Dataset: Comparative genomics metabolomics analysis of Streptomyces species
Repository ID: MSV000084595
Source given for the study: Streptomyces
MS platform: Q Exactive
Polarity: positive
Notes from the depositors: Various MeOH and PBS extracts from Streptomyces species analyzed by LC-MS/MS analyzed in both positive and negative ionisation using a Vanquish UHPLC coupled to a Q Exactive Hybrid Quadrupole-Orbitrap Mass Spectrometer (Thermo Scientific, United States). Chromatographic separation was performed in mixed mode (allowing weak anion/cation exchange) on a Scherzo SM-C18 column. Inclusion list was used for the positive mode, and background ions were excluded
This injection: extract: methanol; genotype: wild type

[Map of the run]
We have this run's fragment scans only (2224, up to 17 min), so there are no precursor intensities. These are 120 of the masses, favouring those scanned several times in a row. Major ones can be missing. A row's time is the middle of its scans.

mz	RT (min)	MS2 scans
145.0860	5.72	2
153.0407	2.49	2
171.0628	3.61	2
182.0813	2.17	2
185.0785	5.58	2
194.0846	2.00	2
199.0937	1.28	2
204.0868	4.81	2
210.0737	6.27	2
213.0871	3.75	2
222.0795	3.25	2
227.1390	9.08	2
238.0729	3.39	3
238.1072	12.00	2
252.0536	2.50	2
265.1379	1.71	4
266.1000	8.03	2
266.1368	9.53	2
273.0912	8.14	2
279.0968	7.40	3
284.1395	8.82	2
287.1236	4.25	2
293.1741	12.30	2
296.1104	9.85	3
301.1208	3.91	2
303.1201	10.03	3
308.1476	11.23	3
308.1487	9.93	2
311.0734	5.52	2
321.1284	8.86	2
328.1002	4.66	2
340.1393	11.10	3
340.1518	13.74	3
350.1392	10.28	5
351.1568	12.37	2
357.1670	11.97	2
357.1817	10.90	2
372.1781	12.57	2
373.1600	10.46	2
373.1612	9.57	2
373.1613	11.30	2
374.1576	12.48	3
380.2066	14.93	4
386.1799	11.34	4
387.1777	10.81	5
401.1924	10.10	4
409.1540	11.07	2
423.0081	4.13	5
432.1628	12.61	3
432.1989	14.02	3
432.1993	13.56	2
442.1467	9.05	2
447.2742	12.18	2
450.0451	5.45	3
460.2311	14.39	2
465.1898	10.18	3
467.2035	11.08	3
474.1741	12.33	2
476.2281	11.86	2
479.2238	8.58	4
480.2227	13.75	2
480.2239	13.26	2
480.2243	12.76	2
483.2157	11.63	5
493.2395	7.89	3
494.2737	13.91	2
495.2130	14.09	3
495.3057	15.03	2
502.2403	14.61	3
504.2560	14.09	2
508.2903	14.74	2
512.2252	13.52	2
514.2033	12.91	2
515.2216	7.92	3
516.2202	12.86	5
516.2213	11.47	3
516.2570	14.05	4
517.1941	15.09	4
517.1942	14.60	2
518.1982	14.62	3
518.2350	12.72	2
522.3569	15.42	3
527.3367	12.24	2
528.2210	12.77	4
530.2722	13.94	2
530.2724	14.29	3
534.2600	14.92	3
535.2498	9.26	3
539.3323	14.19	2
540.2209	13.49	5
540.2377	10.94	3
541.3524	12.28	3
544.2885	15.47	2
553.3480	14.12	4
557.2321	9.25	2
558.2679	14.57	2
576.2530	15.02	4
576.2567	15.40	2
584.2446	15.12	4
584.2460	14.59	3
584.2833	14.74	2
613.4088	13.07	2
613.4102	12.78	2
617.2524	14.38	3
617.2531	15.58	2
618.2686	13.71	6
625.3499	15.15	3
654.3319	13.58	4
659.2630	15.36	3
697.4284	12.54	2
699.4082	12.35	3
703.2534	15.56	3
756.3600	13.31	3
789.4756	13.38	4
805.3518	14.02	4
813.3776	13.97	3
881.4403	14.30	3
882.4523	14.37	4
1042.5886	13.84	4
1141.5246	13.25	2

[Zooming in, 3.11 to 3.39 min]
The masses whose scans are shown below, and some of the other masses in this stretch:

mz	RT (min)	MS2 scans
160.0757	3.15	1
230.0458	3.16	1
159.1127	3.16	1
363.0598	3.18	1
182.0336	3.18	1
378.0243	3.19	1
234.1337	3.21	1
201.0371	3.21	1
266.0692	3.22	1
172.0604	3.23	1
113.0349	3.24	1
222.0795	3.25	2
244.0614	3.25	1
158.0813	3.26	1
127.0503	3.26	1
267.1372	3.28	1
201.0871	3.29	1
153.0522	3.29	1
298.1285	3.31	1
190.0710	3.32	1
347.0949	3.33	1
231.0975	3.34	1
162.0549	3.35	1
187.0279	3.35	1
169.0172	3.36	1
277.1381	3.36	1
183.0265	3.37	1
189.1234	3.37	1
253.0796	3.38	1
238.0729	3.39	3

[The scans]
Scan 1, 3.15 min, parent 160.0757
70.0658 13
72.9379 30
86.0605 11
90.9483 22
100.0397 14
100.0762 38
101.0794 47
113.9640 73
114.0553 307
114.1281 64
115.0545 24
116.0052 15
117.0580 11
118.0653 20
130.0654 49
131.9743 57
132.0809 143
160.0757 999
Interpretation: Ion C10H10NO+, likely [M+H]+ of C10H9NO; structure open.

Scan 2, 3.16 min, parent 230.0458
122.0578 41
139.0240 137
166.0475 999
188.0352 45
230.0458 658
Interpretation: Ion C7H13NNaO4S+, likely [M+Na]+ of C7H13NO4S; structure open. Class: Carboxylic acids and derivatives.
Peaks:
- 122.0578 C5H9NNaO+
- 166.0475 C6H9NNaO3+ (loss of CH4OS)
- 188.0352 C5H11NNaO3S+ (loss of C2H2O)
- 230.0458 C7H13NNaO4S+ precursor
Ranked candidates for C7H13NO4S [M+Na]+:
- 0.44 N-Acetylmethionine sulfoxide, CC(=O)NC(CCS(C)=O)C(=O)O
- 0.56 other

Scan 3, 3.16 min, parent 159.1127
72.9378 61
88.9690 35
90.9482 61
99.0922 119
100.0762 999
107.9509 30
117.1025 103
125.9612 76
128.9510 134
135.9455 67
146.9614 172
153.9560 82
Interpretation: Ion C7H15N2O2+, likely [M+H]+ of C7H14N2O2; structure open. A better scan would help confirm this.
Peaks:
- 99.0922 C5H11N2+ (loss of C2H4O2)
- 100.0762 C5H10NO+ (loss of C2H5NO)
- 117.1025 C5H13N2O+ (loss of C2H2O)
Ranked candidates for C7H14N2O2 [M+H]+:
- 0.39 heptanediamide, NC(=O)CCCCCC(N)=O
- 0.61 other

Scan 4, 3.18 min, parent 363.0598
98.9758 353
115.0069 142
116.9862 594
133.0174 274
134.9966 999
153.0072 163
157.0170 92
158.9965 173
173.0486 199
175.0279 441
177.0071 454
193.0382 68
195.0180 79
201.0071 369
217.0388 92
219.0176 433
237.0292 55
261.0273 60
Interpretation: Probably not a sample metabolite as such: calcium adduct ion, CaC12H19O10+.

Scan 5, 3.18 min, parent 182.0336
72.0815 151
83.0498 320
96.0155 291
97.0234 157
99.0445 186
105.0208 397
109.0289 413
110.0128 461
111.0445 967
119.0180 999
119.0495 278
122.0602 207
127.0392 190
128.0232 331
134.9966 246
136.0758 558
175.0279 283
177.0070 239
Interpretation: Fragments with one fitting formula: 109.0289 C6H5O2+. No formula scored well. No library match.

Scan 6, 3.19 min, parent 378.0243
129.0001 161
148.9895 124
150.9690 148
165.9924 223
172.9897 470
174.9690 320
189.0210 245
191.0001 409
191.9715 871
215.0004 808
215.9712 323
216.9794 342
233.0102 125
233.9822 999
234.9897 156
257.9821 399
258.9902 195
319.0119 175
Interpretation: Probably not a sample metabolite as such: iron adduct ion, FeC12H18O10+.

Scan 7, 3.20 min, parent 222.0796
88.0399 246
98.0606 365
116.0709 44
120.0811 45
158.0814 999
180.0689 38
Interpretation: Ion C8H16NO4S+, likely [M+H]+ of C8H15NO4S; structure open. Class: Carboxylic acids and derivatives.
Peaks:
- 88.0399 C3H6NO2+
- 98.0606 C5H8NO+
- 116.0709 C5H10NO2+
- 120.0811 C8H10N+
- 158.0814 C7H12NO3+ (loss of CH4OS)

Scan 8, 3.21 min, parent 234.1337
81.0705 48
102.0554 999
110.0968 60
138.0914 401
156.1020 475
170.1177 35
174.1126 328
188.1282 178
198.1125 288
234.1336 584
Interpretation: Ion C10H20NO5+, likely [M+H]+ of C10H19NO5; structure open. Class: Carboxylic acids and derivatives.
Peaks:
- 81.0705 C6H9+
- 102.0554 C4H8NO2+
- 110.0968 C7H12N+
- 138.0914 C8H12NO+
- 156.1020 C8H14NO2+ (loss of C2H6O3)
- 174.1126 C8H16NO3+ (loss of C2H4O2)
- 188.1282 C9H18NO3+ (loss of CH2O2)
- 198.1125 C10H16NO3+ (loss of 2 H2O)
- 234.1336 C10H20NO5+ precursor

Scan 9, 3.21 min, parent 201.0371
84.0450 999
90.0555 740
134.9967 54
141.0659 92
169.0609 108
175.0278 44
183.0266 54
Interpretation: No formula scored well. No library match.

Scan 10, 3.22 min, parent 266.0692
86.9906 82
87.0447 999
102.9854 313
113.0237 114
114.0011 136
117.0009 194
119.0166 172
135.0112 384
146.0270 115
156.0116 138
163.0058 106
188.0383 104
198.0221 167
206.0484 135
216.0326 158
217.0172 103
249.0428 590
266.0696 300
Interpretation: Ion C9H16NO6S+, likely [M+H]+ of C9H15NO6S; structure open. Class: Carboxylic acids and derivatives.
Peaks:
- 86.9906 C3H3OS+
- 87.0447 C4H7O2+
- 102.9854 C3H3O2S+
- 113.0237 C5H5O3+
- 114.0011 C4H4NOS+
- 117.0009 C4H5O2S+
- 119.0166 C4H7O2S+
- 135.0112 C4H7O3S+
- 146.0270 C5H8NO2S+
- 156.0116 C6H6NO2S+
- 163.0058 C5H7O4S+
- 188.0383 C7H10NO3S+ (loss of C2H6O3)
- 198.0221 C8H8NO3S+
- 206.0484 C7H12NO4S+ (loss of C2H4O2)
- 216.0326 C8H10NO4S+
- 217.0172 C8H9O5S+
- 249.0428 C9H13O6S+ (loss of NH3)
- 266.0696 C9H16NO6S+ precursor

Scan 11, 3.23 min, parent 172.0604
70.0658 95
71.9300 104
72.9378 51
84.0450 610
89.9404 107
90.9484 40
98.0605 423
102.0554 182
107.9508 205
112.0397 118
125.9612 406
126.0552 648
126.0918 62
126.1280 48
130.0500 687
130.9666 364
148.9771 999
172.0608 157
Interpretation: Ion formula probably C7H10NO4+.
Peaks:
- 70.0658 C4H8N+
- 84.0450 C4H6NO+ (loss of C3H4O3)
- 98.0605 C5H8NO+ (loss of C2H2O3)
- 102.0554 C4H8NO2+ (loss of C3H2O2)
- 112.0397 C5H6NO2+ (loss of C2H4O2)
- 126.0552 C6H8NO2+ (loss of CH2O2)
- 130.0500 C5H8NO3+ (loss of C2H2O)
- 172.0608 C7H10NO4+ precursor

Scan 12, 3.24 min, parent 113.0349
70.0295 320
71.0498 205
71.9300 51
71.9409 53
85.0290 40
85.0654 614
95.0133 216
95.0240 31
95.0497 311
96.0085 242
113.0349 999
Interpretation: Ion C4H5N2O2+, likely [M+H]+ of C4H4N2O2; structure open.

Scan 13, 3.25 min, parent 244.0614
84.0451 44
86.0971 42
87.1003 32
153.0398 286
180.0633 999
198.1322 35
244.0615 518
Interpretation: Elutes with scan 7, and the two masses fit one molecule, C8H15NO4S, as [M+H]+ there and [M+Na]+ here. The ion is then C8H15NNaO4S+.
Peaks:
- 84.0451 C4H6NO+
- 86.0971 C5H12N+
- 180.0633 C7H11NNaO3+ (loss of CH4OS)
- 244.0615 C8H15NNaO4S+ precursor

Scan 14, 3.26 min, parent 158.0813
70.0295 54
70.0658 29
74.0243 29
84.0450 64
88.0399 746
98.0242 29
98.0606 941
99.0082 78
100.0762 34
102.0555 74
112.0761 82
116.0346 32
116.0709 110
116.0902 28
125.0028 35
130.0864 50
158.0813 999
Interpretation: The ion is C7H12NO3+.
Peaks:
- 70.0295 C3H4NO+ (loss of C4H8O2)
- 84.0450 C4H6NO+ (loss of C3H6O2)
- 88.0399 C3H6NO2+ (loss of C4H6O)
- 98.0606 C5H8NO+ (loss of C2H4O2)
- 99.0082 C4H3O3+ (loss of C3H9N)
- 102.0555 C4H8NO2+ (loss of C3H4O)
- 112.0761 C6H10NO+ (loss of CH2O2)
- 116.0709 C5H10NO2+ (loss of C2H2O)
- 130.0864 C6H12NO2+ (loss of CO)
- 158.0813 C7H12NO3+ precursor

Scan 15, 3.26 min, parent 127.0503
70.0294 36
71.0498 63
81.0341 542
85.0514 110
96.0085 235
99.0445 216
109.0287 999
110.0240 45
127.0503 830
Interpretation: Ion C5H7N2O2+, likely [M+H]+ of C5H6N2O2; structure open.

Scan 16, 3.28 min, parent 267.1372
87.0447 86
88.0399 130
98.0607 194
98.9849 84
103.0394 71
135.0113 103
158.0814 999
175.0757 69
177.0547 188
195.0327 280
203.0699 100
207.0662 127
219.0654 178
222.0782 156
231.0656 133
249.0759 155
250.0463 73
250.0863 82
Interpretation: Fragments with one fitting formula: 103.0394 C4H7O3+, 88.0399 C3H6NO2+, 87.0447 C4H7O2+. Tentative formulas, best first: C10H23N2O4S+, score 0.10. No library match.

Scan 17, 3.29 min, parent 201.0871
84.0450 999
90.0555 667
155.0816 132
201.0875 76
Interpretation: The ion is C8H13N2O4+. Class: Carboxylic acids and derivatives.
Peaks:
- 84.0450 C4H6NO+
- 90.0555 C3H8NO2+
- 155.0816 C7H11N2O2+ (loss of CH2O2)
- 201.0875 C8H13N2O4+ precursor

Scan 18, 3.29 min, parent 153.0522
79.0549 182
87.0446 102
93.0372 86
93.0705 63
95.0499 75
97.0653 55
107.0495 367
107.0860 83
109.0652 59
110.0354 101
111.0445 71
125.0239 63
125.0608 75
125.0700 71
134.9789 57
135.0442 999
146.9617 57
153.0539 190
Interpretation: The ion is C6H10NaO3+. This ion alone may not settle the call.

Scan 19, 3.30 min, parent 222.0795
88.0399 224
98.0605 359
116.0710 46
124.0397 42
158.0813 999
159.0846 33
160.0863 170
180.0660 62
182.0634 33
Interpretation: The ion is C8H16NO4S+. Class: Carboxylic acids and derivatives.
Peaks:
- 88.0399 C3H6NO2+
- 98.0605 C5H8NO+
- 116.0710 C5H10NO2+
- 124.0397 C6H6NO2+
- 158.0813 C7H12NO3+ (loss of CH4OS)

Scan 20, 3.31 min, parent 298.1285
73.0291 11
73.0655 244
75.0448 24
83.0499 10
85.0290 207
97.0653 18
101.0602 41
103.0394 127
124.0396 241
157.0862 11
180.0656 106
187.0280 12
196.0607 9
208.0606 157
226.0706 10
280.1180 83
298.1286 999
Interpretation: The ion is C14H20NO6+.
Peaks:
- 73.0291 C3H5O2+
- 73.0655 C4H9O+
- 75.0448 C3H7O2+
- 85.0290 C4H5O2+
- 97.0653 C6H9O+
- 101.0602 C5H9O2+
- 103.0394 C4H7O3+
- 124.0396 C6H6NO2+
- 157.0862 C8H13O3+
- 180.0656 C9H10NO3+
- 208.0606 C10H10NO4+ (loss of C4H10O2)
- 226.0706 C10H12NO5+ (loss of C4H8O)
- 280.1180 C14H18NO5+ (loss of H2O)
- 298.1286 C14H20NO6+ precursor

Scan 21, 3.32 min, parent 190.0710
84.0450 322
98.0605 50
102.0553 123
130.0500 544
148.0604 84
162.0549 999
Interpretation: The ion is C7H12NO5+.

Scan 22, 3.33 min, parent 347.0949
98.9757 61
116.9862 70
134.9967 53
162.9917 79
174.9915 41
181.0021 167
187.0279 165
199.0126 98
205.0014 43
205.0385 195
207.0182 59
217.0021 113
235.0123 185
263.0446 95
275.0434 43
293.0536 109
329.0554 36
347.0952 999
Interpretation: No formula scored well. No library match.

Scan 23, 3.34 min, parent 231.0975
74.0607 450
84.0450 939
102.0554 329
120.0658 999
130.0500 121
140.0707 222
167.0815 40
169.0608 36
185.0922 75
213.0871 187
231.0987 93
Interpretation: The ion is C9H15N2O5+. Class: Carboxylic acids and derivatives.
Peaks:
- 74.0607 C3H8NO+
- 84.0450 C4H6NO+
- 102.0554 C4H8NO2+
- 120.0658 C4H10NO3+
- 130.0500 C5H8NO3+
- 140.0707 C7H10NO2+ (loss of C2H5NO3)
- 167.0815 C8H11N2O2+ (loss of CH2O2 + H2O)
- 185.0922 C8H13N2O3+ (loss of CH2O2)
- 213.0871 C9H13N2O4+ (loss of H2O)
- 231.0987 C9H15N2O5+ precursor
Ranked candidates:
- 0.25 CC(O)C(NC(=O)C1CCC(=O)N1)C(=O)O as [M+H]+
- 0.20 Glu-Thr, CC(O)C(NC(=O)C(N)CCC(=O)O)C(=O)O as [M+H-H2O]+
- 0.04 gamma-glutamylthreonine, CC(O)C(NC(=O)CCC(N)C(=O)O)C(=O)O as [M+H-H2O]+
- 0.51 other

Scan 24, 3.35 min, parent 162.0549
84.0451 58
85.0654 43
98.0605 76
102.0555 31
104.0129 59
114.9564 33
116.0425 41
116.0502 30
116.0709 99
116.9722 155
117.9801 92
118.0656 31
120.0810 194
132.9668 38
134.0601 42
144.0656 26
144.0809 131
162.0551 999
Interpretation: Ion formula probably C9H8NO2+.

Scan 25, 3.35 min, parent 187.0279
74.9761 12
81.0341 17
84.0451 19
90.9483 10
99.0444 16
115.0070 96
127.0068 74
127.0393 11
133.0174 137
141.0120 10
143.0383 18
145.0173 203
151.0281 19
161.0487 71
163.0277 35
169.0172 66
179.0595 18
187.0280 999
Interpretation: Mass differences fit H2O to 169.0172, C2H2O to 145.0173, C2H4O2 to 127.0068. Fragments with one fitting formula: 99.0444 C5H7O2+, 84.0451 C4H6NO+, 81.0341 C5H5O+. No formula scored well. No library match.

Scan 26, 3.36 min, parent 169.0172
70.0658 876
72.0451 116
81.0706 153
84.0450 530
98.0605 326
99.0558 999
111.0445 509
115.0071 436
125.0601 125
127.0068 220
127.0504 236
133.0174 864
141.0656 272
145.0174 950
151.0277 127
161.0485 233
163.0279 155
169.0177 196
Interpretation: Mass differences fit C2H2O to 127.0068. No formula scored well. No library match.

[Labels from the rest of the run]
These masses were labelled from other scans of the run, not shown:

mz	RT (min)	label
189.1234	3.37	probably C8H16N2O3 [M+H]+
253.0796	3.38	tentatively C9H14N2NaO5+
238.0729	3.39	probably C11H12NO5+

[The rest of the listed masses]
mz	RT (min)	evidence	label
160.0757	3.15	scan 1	probably C10H9NO [M+H]+
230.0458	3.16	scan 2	probably C7H13NO4S [M+Na]+
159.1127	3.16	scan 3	probably C7H14N2O2 [M+H]+
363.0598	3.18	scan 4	probably a calcium adduct ion
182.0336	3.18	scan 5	unassigned
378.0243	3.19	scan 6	probably an iron adduct ion
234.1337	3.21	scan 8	probably C10H19NO5 [M+H]+
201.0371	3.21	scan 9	unassigned
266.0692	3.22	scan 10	probably C9H15NO6S [M+H]+
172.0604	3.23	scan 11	tentatively C7H10NO4+
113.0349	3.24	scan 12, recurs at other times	probably C4H4N2O2 [M+H]+ (perhaps background, or a peak's tail)
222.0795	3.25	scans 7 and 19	probably C8H15NO4S [M+H]+
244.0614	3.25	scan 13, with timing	probably [M+Na]+ of the molecule that gives 222.0795 (C8H15NO4S)
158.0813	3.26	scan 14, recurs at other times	C7H12NO3+ (perhaps background, or a peak's tail)
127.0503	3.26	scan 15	probably C5H6N2O2 [M+H]+
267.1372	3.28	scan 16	unassigned
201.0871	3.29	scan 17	C8H13N2O4+
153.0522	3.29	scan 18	probably C6H10NaO3+
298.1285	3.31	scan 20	C14H20NO6+
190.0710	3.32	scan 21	probably C7H12NO5+
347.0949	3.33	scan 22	unassigned
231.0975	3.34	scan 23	C9H15N2O5+
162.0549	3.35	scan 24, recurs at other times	tentatively C9H8NO2+ (perhaps background, or a peak's tail)
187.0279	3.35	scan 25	unassigned
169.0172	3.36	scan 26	unassigned
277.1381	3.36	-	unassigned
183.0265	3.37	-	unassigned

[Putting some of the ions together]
- At 3.25 min, 2 masses probably come from one molecule, C8H15NO4S: 222.0795 [M+H]+ and 244.0614 [M+Na]+.